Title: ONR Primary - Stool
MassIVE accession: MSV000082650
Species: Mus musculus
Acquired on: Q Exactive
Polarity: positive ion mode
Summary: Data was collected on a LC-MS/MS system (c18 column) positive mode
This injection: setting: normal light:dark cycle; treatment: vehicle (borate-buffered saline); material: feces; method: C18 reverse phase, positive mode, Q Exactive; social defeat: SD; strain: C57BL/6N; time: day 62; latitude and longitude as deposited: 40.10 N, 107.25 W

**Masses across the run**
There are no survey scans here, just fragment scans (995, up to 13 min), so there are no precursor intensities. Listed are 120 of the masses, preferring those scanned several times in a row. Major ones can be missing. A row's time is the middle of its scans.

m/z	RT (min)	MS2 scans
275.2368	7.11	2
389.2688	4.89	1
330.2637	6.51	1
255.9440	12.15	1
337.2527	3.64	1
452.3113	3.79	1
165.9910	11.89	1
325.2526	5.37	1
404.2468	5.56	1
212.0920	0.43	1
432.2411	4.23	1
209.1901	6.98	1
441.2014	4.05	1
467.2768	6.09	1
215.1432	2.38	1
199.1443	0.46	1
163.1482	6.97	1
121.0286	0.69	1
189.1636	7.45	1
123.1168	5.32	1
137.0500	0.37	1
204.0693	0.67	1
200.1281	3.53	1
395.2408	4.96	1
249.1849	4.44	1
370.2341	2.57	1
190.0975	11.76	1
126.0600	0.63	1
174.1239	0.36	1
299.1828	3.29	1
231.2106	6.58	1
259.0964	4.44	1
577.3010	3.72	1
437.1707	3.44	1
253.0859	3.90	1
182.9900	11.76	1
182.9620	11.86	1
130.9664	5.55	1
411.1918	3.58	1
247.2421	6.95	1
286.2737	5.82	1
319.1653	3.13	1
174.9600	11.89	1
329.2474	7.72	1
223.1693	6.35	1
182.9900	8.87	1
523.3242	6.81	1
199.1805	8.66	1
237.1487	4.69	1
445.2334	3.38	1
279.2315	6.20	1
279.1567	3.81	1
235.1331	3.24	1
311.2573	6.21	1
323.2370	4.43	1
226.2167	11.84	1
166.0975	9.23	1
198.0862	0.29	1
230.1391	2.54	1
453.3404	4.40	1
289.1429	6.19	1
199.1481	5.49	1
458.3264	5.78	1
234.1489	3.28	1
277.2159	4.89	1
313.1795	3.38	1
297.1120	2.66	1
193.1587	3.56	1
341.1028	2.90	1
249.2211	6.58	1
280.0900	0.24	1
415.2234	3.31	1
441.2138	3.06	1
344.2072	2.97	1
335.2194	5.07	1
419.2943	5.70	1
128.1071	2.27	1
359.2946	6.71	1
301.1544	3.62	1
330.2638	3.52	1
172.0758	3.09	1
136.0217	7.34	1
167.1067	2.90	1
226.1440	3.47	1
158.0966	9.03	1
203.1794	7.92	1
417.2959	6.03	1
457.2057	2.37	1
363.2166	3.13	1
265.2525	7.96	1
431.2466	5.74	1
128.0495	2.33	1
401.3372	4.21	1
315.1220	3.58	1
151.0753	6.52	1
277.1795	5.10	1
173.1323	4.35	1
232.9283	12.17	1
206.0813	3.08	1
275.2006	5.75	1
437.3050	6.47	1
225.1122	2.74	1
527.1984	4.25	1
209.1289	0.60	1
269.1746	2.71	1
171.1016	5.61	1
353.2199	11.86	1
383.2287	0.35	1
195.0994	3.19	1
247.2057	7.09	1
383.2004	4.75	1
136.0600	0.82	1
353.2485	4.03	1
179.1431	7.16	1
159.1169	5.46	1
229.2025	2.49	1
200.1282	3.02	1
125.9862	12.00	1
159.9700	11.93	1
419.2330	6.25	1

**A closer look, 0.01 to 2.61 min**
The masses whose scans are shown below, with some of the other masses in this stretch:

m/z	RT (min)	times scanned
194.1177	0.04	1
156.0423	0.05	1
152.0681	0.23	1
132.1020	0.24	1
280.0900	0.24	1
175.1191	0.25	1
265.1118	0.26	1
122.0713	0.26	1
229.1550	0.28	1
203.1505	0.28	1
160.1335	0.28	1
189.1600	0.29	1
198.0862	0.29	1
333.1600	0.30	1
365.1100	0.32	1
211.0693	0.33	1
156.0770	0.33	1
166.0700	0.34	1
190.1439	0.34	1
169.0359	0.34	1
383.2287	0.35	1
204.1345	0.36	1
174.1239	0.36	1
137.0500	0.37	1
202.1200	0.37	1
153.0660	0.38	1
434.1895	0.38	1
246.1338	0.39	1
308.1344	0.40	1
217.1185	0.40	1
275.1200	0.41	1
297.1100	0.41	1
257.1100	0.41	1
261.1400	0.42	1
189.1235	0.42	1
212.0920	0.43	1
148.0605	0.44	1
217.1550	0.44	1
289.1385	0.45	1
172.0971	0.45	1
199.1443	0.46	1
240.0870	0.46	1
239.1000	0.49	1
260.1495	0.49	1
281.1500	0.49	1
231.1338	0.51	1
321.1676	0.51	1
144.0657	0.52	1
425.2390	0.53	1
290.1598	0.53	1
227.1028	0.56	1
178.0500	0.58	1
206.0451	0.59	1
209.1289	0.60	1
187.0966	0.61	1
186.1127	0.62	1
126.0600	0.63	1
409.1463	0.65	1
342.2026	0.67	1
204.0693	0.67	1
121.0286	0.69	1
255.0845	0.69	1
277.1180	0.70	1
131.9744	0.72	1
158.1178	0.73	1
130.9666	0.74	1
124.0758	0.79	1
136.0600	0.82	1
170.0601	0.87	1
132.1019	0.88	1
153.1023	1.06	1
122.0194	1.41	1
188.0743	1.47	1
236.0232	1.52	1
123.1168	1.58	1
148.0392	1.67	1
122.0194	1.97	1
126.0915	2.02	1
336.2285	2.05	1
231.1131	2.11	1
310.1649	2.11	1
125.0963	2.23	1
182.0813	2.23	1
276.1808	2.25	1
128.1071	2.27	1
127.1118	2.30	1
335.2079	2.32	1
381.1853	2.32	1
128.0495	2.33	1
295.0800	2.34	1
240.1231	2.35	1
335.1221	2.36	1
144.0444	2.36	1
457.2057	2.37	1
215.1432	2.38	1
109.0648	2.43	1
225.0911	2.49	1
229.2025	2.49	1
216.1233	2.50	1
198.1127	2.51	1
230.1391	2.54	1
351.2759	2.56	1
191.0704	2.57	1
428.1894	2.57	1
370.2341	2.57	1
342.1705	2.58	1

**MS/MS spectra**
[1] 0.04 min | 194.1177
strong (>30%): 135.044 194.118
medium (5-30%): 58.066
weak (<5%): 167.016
Ion C11H16NO2+, likely [M+H]+ of C11H15NO2; structure open. Confidence 0.91.
Peaks: 194.118 precursor; 135.044 C8H7O2+ (loss of C3H9N); 58.066 C3H8N+
Structure candidates for C11H15NO2 [M+H]+, most likely first: 22% 1,3-Benzodioxolylbutanamine, CCC(N)Cc1ccc2c(c1)OCO2; 5% 3-[[ethyl(methyl)amino]methyl]benzoic acid, CCN(C)Cc1cccc(C(=O)O)c1; 3% CNC(C)Cc1cccc(C(=O)O)c1 (in silico); 70% something else

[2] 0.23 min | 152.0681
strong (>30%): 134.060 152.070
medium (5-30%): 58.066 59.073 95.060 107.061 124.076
Ion formula probably C8H10NO2+. Confidence 0.85.
Peaks: 152.070 precursor; 134.060 C8H8NO+ (loss of H2O); 124.076 C7H10NO+ (loss of CO)
Structure candidates for C8H11NO3 [M+H-H2O]+, most likely first: 12% pyridoxine, Cc1ncc(CO)c(CO)c1O; 88% something else

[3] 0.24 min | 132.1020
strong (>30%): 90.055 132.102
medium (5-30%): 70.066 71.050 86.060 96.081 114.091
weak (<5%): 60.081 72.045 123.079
Ion C6H14NO2+, likely [M+H]+ of C6H13NO2; structure open. Confidence 0.86.
Peaks: 132.102 precursor; 114.091 C6H12NO+ (loss of H2O); 96.081 C6H10N+ (loss of 2 H2O); 90.055 C3H8NO2+ (loss of C3H6); 86.060 C4H8NO+ (loss of C2H6O); 72.045 C3H6NO+ (loss of C3H8O); 71.050 C4H7O+ (loss of C2H7NO); 70.066 C4H8N+ (loss of C2H6O2); 60.081 C3H10N+ (loss of C3H4O2)

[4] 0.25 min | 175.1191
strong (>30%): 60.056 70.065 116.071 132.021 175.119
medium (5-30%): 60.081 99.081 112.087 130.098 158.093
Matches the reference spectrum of Arginine. Formula C6H14N4O2, ion [M+H]+, structure N=C(N)NCCCC(N)C(=O)O. Belongs to Carboxylic acids and derivatives.
Peaks: 175.119 precursor; 158.093 C6H12N3O2+ (loss of NH3); 130.098 C5H12N3O+ (loss of CH3NO); 116.071 C5H10NO2+ (piece *CCCC(N)C(=O)O); 112.087 C5H10N3+ (loss of CH5NO2); 70.065 C4H8N+

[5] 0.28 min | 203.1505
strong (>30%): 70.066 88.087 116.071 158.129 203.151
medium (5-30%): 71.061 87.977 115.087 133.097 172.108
Formula C8H18N4O2, ion [M+H]+. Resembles Symmetric dimethylarginine (CN=C(NC)NCCCC(N)C(=O)O) but not peak for peak; possibly an isomer. The isomer N,N-dimethylarginine (CN(C)C(=N)NCCCC(N)C(=O)O) fits about as well. Belongs to Organic acids and derivatives > Carboxylic acids and derivatives.
Peaks: 203.151 precursor; 172.108 C7H14N3O2+ (loss of CH5N); 158.129 C7H16N3O+ (loss of CH3NO); 133.097 C5H13N2O2+ (loss of C3H6N2); 116.071 C5H10NO2+ (loss of C3H9N3); 115.087 C5H11N2O+ (loss of C3H8N2O); 88.087 C3H10N3+; 71.061 C3H7N2+; 70.066 C4H8N+

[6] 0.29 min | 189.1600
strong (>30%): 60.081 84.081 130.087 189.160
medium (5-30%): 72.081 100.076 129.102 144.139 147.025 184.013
Formula C9H20N2O2, ion [M+H]+. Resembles Nepsilon,nepsilon,nepsilon-trimethyllysine (C[N+](C)(C)CCCCC(N)C(=O)[O-]) but not peak for peak; possibly an isomer. Compound class: Organic acids and derivatives / Carboxylic acids and derivatives.
Peaks: 189.160 precursor; 144.139 C8H18NO+ (loss of CH3NO); 130.087 C6H12NO2+ (loss of C3H9N); 84.081 C5H10N+; 60.081 C3H10N+

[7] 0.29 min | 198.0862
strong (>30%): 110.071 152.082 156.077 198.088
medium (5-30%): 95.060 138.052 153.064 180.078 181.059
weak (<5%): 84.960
C8H11N3O3, seen as [M+H]+; assigned to N-Acetylhistidine, CC(=O)NC(Cc1cnc[nH]1)C(=O)O. Confidence 0.92. Class: Carboxylic acids and derivatives.
Peaks: 198.088 precursor; 180.078 C8H10N3O2+ (loss of H2O); 156.077 C6H10N3O2+ (loss of C2H2O); 152.082 C7H10N3O+ (loss of CH2O2); 110.071 C5H8N3+ histidine immonium; 95.060 C5H7N2+
Structure candidates for C8H11N3O3 [M+H]+, most likely first: 92% N-Acetylhistidine, CC(=O)NC(Cc1cnc[nH]1)C(=O)O; 8% something else

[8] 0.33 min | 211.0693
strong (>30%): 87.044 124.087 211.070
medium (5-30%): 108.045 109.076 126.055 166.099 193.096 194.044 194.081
Neutral losses: NH3 to 194.044. Fragments with one fitting formula: 126.055 C6H8NO2+, 109.076 C6H9N2+, 87.044 C4H7O2+. Formula: undetermined. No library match.

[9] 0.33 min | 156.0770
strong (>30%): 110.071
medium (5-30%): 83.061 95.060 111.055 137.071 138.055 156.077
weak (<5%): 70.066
The ion is C6H10N3O2+. Confidence 1.00. Class: Carboxylic acids and derivatives. May be an in-source fragment.
Peaks: 156.077 precursor; 111.055 C5H7N2O+ (loss of CH3NO); 110.071 C5H8N3+ (loss of CH2O2); 95.060 C5H7N2+ (loss of CH3NO2); 83.061 C4H7N2+ (loss of C2H3NO2)

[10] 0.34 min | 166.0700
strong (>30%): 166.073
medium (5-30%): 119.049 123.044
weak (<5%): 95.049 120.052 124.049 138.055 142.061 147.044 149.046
Formula: undetermined. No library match.

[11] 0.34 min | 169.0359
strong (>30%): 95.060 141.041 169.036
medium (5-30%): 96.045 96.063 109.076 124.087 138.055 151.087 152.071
The ion is C5H5N4O3+.

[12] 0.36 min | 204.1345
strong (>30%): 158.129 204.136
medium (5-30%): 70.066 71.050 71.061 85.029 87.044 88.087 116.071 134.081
Ion C8H18N3O3+, likely [M+H]+ of C8H17N3O3; structure open. Confidence 0.96.
Peaks: 204.136 precursor; 158.129 C7H16N3O+ (loss of CH2O2); 134.081 C5H12NO3+ (loss of C3H6N2); 116.071 C5H10NO2+ (loss of C3H8N2O); 88.087 C3H10N3+; 87.044 C4H7O2+; 85.029 C4H5O2+; 71.061 C3H7N2+; 71.050 C4H7O+; 70.066 C4H8N+
Structure candidates for C8H17N3O3 [M+H]+, most likely first: 19% CN=C(NC)NCCCC(O)C(=O)O (in silico); 81% something else

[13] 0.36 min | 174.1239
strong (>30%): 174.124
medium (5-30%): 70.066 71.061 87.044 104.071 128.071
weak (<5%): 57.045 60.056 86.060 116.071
Ion C7H16N3O2+, likely [M+H]+ of C7H15N3O2; structure open. Confidence 0.92. Class: Carboxylic acids and derivatives.
Peaks: 174.124 precursor; 128.071 C6H10NO2+ (loss of CH6N2); 116.071 C5H10NO2+ (loss of C2H6N2); 104.071 C4H10NO2+ (loss of C3H6N2); 87.044 C4H7O2+ (loss of C3H9N3); 86.060 C4H8NO+ (loss of C3H8N2O); 71.061 C3H7N2+; 70.066 C4H8N+; 57.045 C2H5N2+
Structure candidates for C7H15N3O2 [M+H]+, most likely first: 21% CN=C(NC)NCCCC(=O)O (in silico); 79% something else

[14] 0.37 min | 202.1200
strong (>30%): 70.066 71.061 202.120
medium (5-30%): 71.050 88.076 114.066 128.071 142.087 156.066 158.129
Fragments with one fitting formula: 158.129 C7H16N3O+, 156.066 C7H10NO3+, 142.087 C7H12NO2+, 128.071 C6H10NO2+, 114.066 C4H8N3O+, 88.076 C4H10NO+, 71.061 C3H7N2+, 71.050 C4H7O+, 70.066 C4H8N+. Often a marker: 70.066 (proline immonium); isomers are possible. Formula: undetermined. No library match.

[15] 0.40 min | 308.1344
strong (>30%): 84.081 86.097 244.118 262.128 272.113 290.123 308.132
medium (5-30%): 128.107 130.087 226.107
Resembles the [M+H]+ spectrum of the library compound (CC(C)(C)C(N)C(=O)OCC(=O)C(O)C(O)C(O)CO, m/z 294.1547); the precursor differs by +O -H2. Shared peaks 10, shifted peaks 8. That gives C12H21NO8 ([M+H]+). The link is tentative.
Peaks: 308.132 precursor; 290.123 C12H20NO7+ (loss of H2O); 272.113 C12H18NO6+ (loss of 2 H2O); 262.128 C11H20NO6+ (loss of CH2O2); 244.118 C11H18NO5+ (loss of CH2O2 + H2O); 226.107 C11H16NO4+; 130.087 C6H12NO2+; 128.107 C7H14NO+; 86.097 C5H12N+; 84.081 C5H10N+

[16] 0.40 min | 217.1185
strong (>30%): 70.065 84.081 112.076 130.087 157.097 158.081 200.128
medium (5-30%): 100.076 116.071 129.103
[M+H]+ of C9H16N2O4, probably 2,5-Bis(acetylamino)pentanoic acid, CC(=O)NCCCC(NC(C)=O)C(=O)O. Confidence 0.81. Class: Carboxylic acids and derivatives.
Peaks: 158.081 C7H12NO3+ (loss of C2H5NO); 157.097 C7H13N2O2+ (loss of C2H4O2); 130.087 C6H12NO2+ (loss of C3H5NO2); 129.103 C6H13N2O+ (loss of C3H4O3); 116.071 C5H10NO2+; 112.076 C6H10NO+; 100.076 C5H10NO+ (piece *CCCNC(C)=O); 84.081 C5H10N+; 70.065 C4H8N+
Structure candidates for C9H16N2O4 [M+H]+, most likely first: 81% 2,5-Bis(acetylamino)pentanoic acid, CC(=O)NCCCC(NC(C)=O)C(=O)O; 19% something else

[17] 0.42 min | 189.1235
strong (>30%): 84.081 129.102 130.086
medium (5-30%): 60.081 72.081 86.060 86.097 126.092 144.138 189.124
[M+H]+ of C8H16N2O3, probably N-alpha-acetyllysine, CC(=O)NC(CCCCN)C(=O)O. Confidence 0.81. Class: Carboxylic acids and derivatives.
Peaks: 189.124 precursor; 130.086 C6H12NO2+ (piece *C(CCCCN)C(=O)O); 129.102 C6H13N2O+ (loss of C2H4O2); 126.092 C7H12NO+ (loss of CH5NO2); 86.097 C5H12N+; 86.060 C4H8NO+; 84.081 C5H10N+; 72.081 C4H10N+ (piece *CCCCN); 60.081 C3H10N+
Structure candidates for C8H16N2O3 [M+H]+, most likely first: 81% N-alpha-acetyllysine, CC(=O)NC(CCCCN)C(=O)O; 19% something else

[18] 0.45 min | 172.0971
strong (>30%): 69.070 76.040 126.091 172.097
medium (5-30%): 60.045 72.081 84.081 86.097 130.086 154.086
Appears at about the same time as scan 17, and the two masses fit one molecule, C8H16N2O3, as [M+H]+ there and [M+H-NH3]+ here. The ion is then C8H14NO3+.
Peaks: 172.097 precursor; 154.086 C8H12NO2+ (loss of H2O); 130.086 C6H12NO2+ (loss of C2H2O); 126.091 C7H12NO+ (loss of CH2O2); 84.081 C5H10N+ (loss of C3H4O3); 76.040 C2H6NO2+ (loss of C6H8O); 72.081 C4H10N+; 69.070 C5H9+

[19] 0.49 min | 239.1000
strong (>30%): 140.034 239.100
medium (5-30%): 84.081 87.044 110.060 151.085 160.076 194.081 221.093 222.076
The ion is C9H16N2NaO4+. Another ion of the same compound would help confirm this. Confidence 0.91.
Peaks: 239.100 precursor; 151.085 C6H12N2NaO+ (loss of C3H4O3); 140.034 C6H6NO3+; 110.060 C6H8NO+; 87.044 C4H7O2+; 84.081 C5H10N+

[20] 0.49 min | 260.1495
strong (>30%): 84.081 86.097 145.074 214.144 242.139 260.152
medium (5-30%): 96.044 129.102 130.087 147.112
The ion is C12H22NO5+. Confidence 0.98. Class: Carboxylic acids and derivatives.
Peaks: 260.152 precursor; 242.139 C12H20NO4+ (loss of H2O); 214.144 C11H20NO3+ (loss of CH2O2); 130.087 C6H12NO2+; 96.044 C5H6NO+; 86.097 C5H12N+; 84.081 C5H10N+

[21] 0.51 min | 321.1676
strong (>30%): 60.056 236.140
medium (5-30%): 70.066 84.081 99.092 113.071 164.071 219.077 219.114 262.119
Fragments with one fitting formula: 113.071 C5H9N2O+, 99.092 C5H11N2+, 84.081 C5H10N+, 70.066 C4H8N+. Often a marker: 84.081 (lysine or pipecolate immonium), 70.066 (proline immonium); isomers are possible. Formula candidates: C14H21N6O3+ 0.09. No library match.

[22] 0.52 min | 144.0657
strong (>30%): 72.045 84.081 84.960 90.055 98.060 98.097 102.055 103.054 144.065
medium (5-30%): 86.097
The ion is C6H10NO3+. Confidence 0.99.
Peaks: 144.065 precursor; 102.055 C4H8NO2+ (loss of C2H2O); 98.060 C5H8NO+ (loss of CH2O2); 90.055 C3H8NO2+ (loss of C3H2O); 72.045 C3H6NO+ (loss of C3H4O2)

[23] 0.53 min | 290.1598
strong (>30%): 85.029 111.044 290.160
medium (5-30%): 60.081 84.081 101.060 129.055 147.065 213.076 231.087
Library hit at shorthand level: CAR 6:1;O2 | C13H23NO6 | [M+H]+. Class: acylcarnitine.
Peaks: 290.160 precursor; 231.087 C10H15O6+ (loss of C3H9N); 213.076 C10H13O5+; 129.055 C6H9O3+; 111.044 C6H7O2+; 101.060 C5H9O2+; 85.029 C4H5O2+; 60.081 C3H10N+

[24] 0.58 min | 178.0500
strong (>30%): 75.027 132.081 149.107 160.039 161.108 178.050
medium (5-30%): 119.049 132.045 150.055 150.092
Ion formula probably C9H8NO3+.

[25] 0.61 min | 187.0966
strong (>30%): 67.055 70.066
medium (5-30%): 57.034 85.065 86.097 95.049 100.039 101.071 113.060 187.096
Fragments with one fitting formula: 113.060 C6H9O2+, 95.049 C6H7O+, 85.065 C5H9O+, 70.066 C4H8N+, 67.055 C5H7+, 57.034 C3H5O+. Often a marker: 70.066 (proline immonium); isomers are possible. Formula: undetermined. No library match.

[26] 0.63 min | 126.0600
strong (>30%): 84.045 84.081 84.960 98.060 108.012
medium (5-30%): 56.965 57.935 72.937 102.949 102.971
Formula: undetermined. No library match.

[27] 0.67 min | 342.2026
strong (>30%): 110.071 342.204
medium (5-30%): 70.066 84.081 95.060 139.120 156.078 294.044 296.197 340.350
Ion C16H28N3O5+, likely [M+H]+ of C16H27N3O5; structure open. Confidence 0.86. Class: Carboxylic acids and derivatives.
Peaks: 342.204 precursor; 296.197 C15H26N3O3+ (loss of CH2O2); 156.078 C6H10N3O2+; 110.071 C5H8N3+; 95.060 C5H7N2+; 84.081 C5H10N+; 70.066 C4H8N+
Structure candidates for C16H27N3O5 [M+H]+, most likely first: 16% O=C(CC(O)CCCCCCCO)NC(Cc1cnc[nH]1)C(=O)O (in silico); 84% something else

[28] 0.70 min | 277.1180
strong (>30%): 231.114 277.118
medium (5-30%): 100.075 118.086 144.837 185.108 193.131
Ion C14H17N2O4+, likely [M+H]+ of C14H16N2O4; structure open. Confidence 0.85.
Peaks: 277.118 precursor; 231.114 C13H15N2O2+ (loss of CH2O2); 185.108 C12H13N2+ (loss of C2H4O4); 118.086 C5H12NO2+; 100.075 C5H10NO+

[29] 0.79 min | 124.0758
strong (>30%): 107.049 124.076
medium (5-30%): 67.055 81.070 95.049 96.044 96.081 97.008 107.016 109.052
Ion C7H10NO+, likely [M+H]+ of C7H9NO; structure open. Confidence 0.86.
Peaks: 124.076 precursor; 109.052 C6H7NO+•; 107.049 C7H7O+ (loss of NH3); 96.081 C6H10N+ (loss of CO); 96.044 C5H6NO+ (loss of C2H4); 95.049 C6H7O+ (loss of CH3N); 81.070 C6H9+ (loss of HNCO); 67.055 C5H7+ (loss of C2H3NO)
Structure candidates for C7H9NO [M+H]+, most likely first: 22% 2-Amino-4-methylphenol, Cc1ccc(O)c(N)c1; 8% 5-Amino-2-methylphenol, Cc1ccc(N)cc1O; 6% 4-amino-2-methylphenol, Cc1cc(N)ccc1O; 64% something else

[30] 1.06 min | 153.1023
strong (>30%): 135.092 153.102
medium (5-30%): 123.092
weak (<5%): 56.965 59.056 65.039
Ion C8H13N2O+, likely [M+H]+ of C8H12N2O; structure open. Confidence 0.92.
Peaks: 153.102 precursor; 135.092 C8H11N2+ (loss of H2O); 123.092 C7H11N2+ (loss of CH2O); 65.039 C5H5+ (loss of C3H8N2O)
Structure candidates for C8H12N2O [M+H]+, most likely first: 6% CCc1nc(CO)cnc1C (in silico); 4% CCc1cncc(CCO)n1 (in silico); 4% CCc1cnc(CCO)cn1 (in silico); 86% something else

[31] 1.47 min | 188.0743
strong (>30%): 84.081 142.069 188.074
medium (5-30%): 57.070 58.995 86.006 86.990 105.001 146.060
Ion C8H14NO2S+, likely [M+H]+ of C8H13NO2S; structure open. Confidence 0.91. Class: Carboxylic acids and derivatives.
Peaks: 188.074 precursor; 142.069 C7H12NS+ (loss of CH2O2); 105.001 C3H5O2S+ (loss of C5H9N); 86.990 C3H3OS+; 86.006 C3H4NS+; 84.081 C5H10N+; 58.995 C2H3S+; 57.070 C4H9+
Structure candidates for C8H13NO2S [M+H]+, most likely first: 34% 2-butan-2-yl-4,5-dihydro-1,3-thiazole-4-carboxylic acid, CCC(C)C1=NC(C(=O)O)CS1; 11% CCCCC1=NC(C(=O)O)CS1 (in silico); 55% something else

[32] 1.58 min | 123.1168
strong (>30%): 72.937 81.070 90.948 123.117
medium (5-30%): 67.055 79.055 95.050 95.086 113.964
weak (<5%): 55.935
Ion formula probably C9H15+. May be an in-source fragment.

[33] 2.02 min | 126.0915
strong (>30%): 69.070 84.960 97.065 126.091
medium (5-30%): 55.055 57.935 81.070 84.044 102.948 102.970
The ion is C7H12NO+. Confidence 0.92.
Peaks: 126.091 precursor; 97.065 C6H9O+ (loss of CH3N); 84.044 C4H6NO+ (loss of C3H6); 81.070 C6H9+ (loss of CH3NO); 69.070 C5H9+ (loss of C2H3NO); 55.055 C4H7+ (loss of C3H5NO)

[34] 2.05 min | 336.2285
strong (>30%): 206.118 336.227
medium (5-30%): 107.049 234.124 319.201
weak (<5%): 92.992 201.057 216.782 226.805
Ion C18H30N3O3+, likely [M+H]+ of C18H29N3O3; structure open. Confidence 0.93. Class: Phenols.
Peaks: 336.227 precursor; 319.201 C18H27N2O3+ (loss of NH3); 234.124 C12H16N3O2+; 206.118 C12H16NO2+; 107.049 C7H7O+
Structure candidates for C18H29N3O3 [M+H]+, most likely first: 22% CC(=O)NCCCCNCCCNC(=O)CCc1ccc(O)cc1 (in silico); 78% something else

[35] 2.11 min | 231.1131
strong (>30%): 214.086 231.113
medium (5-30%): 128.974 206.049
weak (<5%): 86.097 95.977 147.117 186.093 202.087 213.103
Ion C13H15N2O2+, likely [M+H]+ of C13H14N2O2; structure open. Confidence 0.92.
Peaks: 231.113 precursor; 214.086 C13H12NO2+ (loss of NH3); 213.103 C13H13N2O+ (loss of H2O); 202.087 C12H12NO2+ (loss of CH3N)

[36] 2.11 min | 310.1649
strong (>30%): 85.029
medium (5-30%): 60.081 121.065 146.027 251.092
The ion is C16H24NO5+. Confidence 0.99. Class: Fatty Acyls.
Peaks: 251.092 C13H15O5+ (loss of C3H9N); 121.065 C8H9O+; 85.029 C4H5O2+; 60.081 C3H10N+

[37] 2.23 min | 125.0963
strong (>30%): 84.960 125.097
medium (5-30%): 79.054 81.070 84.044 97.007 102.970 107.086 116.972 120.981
Ion C8H13O+, likely [M+H]+ of C8H12O; structure open.

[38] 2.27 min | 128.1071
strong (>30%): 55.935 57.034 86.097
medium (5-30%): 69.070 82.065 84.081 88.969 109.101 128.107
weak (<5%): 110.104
Ion C7H14NO+, likely [M+H]+ of C7H13NO; structure open. Confidence 0.70.
Peaks: 128.107 precursor; 86.097 C5H12N+ (loss of C2H2O); 84.081 C5H10N+ (loss of C2H4O); 82.065 C5H8N+ (loss of C2H6O); 69.070 C5H9+ (loss of C2H5NO); 57.034 C3H5O+ (loss of C4H9N)
Structure candidates for C7H13NO [M+H]+, most likely first: 24% 1-acetylpiperidine, CC(=O)N1CCCCC1; 17% N-[(E)-pent-1-enyl]acetamide, CCCC=CNC(C)=O; 6% N-[(E)-pent-2-en-2-yl]acetamide, CCC=C(C)NC(C)=O; 4% N-[(E)-pent-2-en-3-yl]acetamide, CC=C(CC)NC(C)=O; 49% something else

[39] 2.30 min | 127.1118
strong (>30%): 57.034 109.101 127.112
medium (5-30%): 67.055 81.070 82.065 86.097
Ion C8H15O+, likely [M+H]+ of C8H14O; structure open. Confidence 0.99. Class: Organooxygen compounds.
Peaks: 127.112 precursor; 109.101 C8H13+ (loss of H2O); 81.070 C6H9+ (loss of C2H6O); 67.055 C5H7+ (loss of C3H8O); 57.034 C3H5O+ (loss of C5H10)
Structure candidates for C8H14O [M+H]+, most likely first: 25% octenal, CCCCCC=CC=O; 9% oct-6-en-3-one, CC=CCCC(=O)CC; 6% 2-ethyl-2-hexenal, CCCC=C(C=O)CC; 4% 4-methylhept-5-en-3-one, CC=CC(C)C(=O)CC; 4% 5-methylhept-2-enal, CCC(C)CC=CC=O; 52% something else

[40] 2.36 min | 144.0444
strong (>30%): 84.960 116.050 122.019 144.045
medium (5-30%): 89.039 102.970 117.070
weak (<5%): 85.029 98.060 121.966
The ion is C9H6NO+. Confidence 0.91.
Peaks: 144.045 precursor; 116.050 C8H6N+ (loss of CO); 89.039 C7H5+ (loss of C2HNO)

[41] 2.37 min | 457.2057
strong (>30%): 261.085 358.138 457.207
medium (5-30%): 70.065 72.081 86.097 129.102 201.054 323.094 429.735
Ion C21H30N4NaO6+, likely [M+Na]+ of C21H30N4O6; structure open. Confidence 0.98. Class: Polypeptides.
Peaks: 457.207 precursor; 358.138 C16H21N3NaO5+ (loss of C5H9NO); 261.085 C11H14N2NaO4+; 129.102 C6H13N2O+; 86.097 C5H12N+; 72.081 C4H10N+; 70.065 C4H8N+

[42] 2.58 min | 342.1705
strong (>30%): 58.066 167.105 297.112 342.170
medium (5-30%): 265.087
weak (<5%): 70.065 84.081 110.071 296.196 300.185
The ion is C20H24NO4+.

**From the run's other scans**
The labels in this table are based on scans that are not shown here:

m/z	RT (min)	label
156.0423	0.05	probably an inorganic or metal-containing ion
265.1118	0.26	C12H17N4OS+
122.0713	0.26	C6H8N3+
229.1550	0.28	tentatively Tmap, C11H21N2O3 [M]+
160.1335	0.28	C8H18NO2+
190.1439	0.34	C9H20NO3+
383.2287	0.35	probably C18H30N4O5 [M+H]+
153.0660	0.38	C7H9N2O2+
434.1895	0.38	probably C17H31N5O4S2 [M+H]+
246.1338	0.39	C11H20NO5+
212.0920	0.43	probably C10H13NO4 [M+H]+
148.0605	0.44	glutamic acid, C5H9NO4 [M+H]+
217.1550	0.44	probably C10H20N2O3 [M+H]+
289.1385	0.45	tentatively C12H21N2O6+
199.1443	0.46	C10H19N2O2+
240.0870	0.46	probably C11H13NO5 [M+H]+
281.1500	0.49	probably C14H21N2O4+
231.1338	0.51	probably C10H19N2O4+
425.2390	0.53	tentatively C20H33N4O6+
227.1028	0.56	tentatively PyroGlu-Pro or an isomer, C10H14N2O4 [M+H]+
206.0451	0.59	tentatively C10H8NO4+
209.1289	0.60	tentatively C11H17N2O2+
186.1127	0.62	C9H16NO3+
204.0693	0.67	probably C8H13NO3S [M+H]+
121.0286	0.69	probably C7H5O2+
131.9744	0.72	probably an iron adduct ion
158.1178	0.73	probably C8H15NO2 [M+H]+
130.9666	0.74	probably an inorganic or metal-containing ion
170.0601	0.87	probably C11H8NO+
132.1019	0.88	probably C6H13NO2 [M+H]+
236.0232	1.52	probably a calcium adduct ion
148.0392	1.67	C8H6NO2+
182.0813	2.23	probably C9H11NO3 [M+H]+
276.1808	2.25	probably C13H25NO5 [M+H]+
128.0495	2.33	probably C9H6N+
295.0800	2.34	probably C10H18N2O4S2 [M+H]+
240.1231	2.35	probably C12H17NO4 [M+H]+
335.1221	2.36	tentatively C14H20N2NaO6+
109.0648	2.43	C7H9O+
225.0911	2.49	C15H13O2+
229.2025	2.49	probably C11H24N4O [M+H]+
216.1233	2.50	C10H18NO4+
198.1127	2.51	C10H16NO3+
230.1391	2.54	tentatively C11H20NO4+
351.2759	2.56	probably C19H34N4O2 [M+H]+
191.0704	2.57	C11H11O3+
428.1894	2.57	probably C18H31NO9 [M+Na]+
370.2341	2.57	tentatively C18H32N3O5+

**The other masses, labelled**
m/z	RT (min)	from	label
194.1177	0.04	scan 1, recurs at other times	probably C11H15NO2 [M+H]+ (perhaps background, or a peak's tail)
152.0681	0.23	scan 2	tentatively C8H10NO2+
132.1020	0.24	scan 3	probably C6H13NO2 [M+H]+
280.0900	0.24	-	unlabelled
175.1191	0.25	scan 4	putatively Arginine, C6H14N4O2 [M+H]+
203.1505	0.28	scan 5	tentatively Symmetric dimethylarginine or an isomer, C8H18N4O2 [M+H]+
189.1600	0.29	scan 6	tentatively Nepsilon,nepsilon,nepsilon-trimethyllysine or an isomer, C9H20N2O2 [M+H]+
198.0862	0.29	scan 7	N-Acetylhistidine, C8H11N3O3 [M+H]+
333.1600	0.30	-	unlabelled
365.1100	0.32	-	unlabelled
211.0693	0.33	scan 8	unlabelled
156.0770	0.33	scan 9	C6H10N3O2+
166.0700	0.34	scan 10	unlabelled
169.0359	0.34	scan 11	probably C5H5N4O3+
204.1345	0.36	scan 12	probably C8H17N3O3 [M+H]+
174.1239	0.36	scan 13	probably C7H15N3O2 [M+H]+
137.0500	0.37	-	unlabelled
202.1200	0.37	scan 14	unlabelled
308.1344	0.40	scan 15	probably C12H21NO8 [M+H]+
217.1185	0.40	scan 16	likely 2,5-Bis(acetylamino)pentanoic acid, C9H16N2O4 [M+H]+
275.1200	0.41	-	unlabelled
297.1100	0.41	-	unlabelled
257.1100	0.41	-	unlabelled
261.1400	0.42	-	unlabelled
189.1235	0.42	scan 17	likely N-alpha-acetyllysine, C8H16N2O3 [M+H]+
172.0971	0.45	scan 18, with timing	probably [M+H-NH3]+ of the molecule that gives 189.1235 (likely N-alpha-acetyllysine)
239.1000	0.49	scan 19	probably C9H16N2NaO4+
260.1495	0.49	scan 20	C12H22NO5+
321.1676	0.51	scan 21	unlabelled
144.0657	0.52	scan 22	C6H10NO3+
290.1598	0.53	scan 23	putatively CAR 6:1;O2, C13H23NO6 [M+H]+
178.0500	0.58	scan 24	tentatively C9H8NO3+
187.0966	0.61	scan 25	unlabelled
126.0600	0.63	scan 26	unlabelled
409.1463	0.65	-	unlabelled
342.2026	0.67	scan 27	probably C16H27N3O5 [M+H]+
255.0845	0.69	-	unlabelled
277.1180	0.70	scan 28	probably C14H16N2O4 [M+H]+
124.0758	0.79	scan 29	probably C7H9NO [M+H]+
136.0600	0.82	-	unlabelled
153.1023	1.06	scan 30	probably C8H12N2O [M+H]+
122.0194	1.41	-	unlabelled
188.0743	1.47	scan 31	probably C8H13NO2S [M+H]+
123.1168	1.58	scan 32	tentatively C9H15+
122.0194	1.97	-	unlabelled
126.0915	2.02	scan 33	C7H12NO+
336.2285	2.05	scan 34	probably C18H29N3O3 [M+H]+
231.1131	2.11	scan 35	probably C13H14N2O2 [M+H]+
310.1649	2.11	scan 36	C16H24NO5+
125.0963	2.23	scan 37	probably C8H12O [M+H]+
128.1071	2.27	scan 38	probably C7H13NO [M+H]+
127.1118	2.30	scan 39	probably C8H14O [M+H]+
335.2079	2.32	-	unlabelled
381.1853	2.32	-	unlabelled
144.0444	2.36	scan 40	C9H6NO+
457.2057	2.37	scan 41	probably C21H30N4O6 [M+Na]+
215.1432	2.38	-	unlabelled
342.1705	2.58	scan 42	probably C20H24NO4+

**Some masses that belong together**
- At 0.42 min, 2 masses probably come from one molecule, likely N-alpha-acetyllysine (C8H16N2O3): 189.1235 [M+H]+ and 172.0971 [M+H-NH3]+.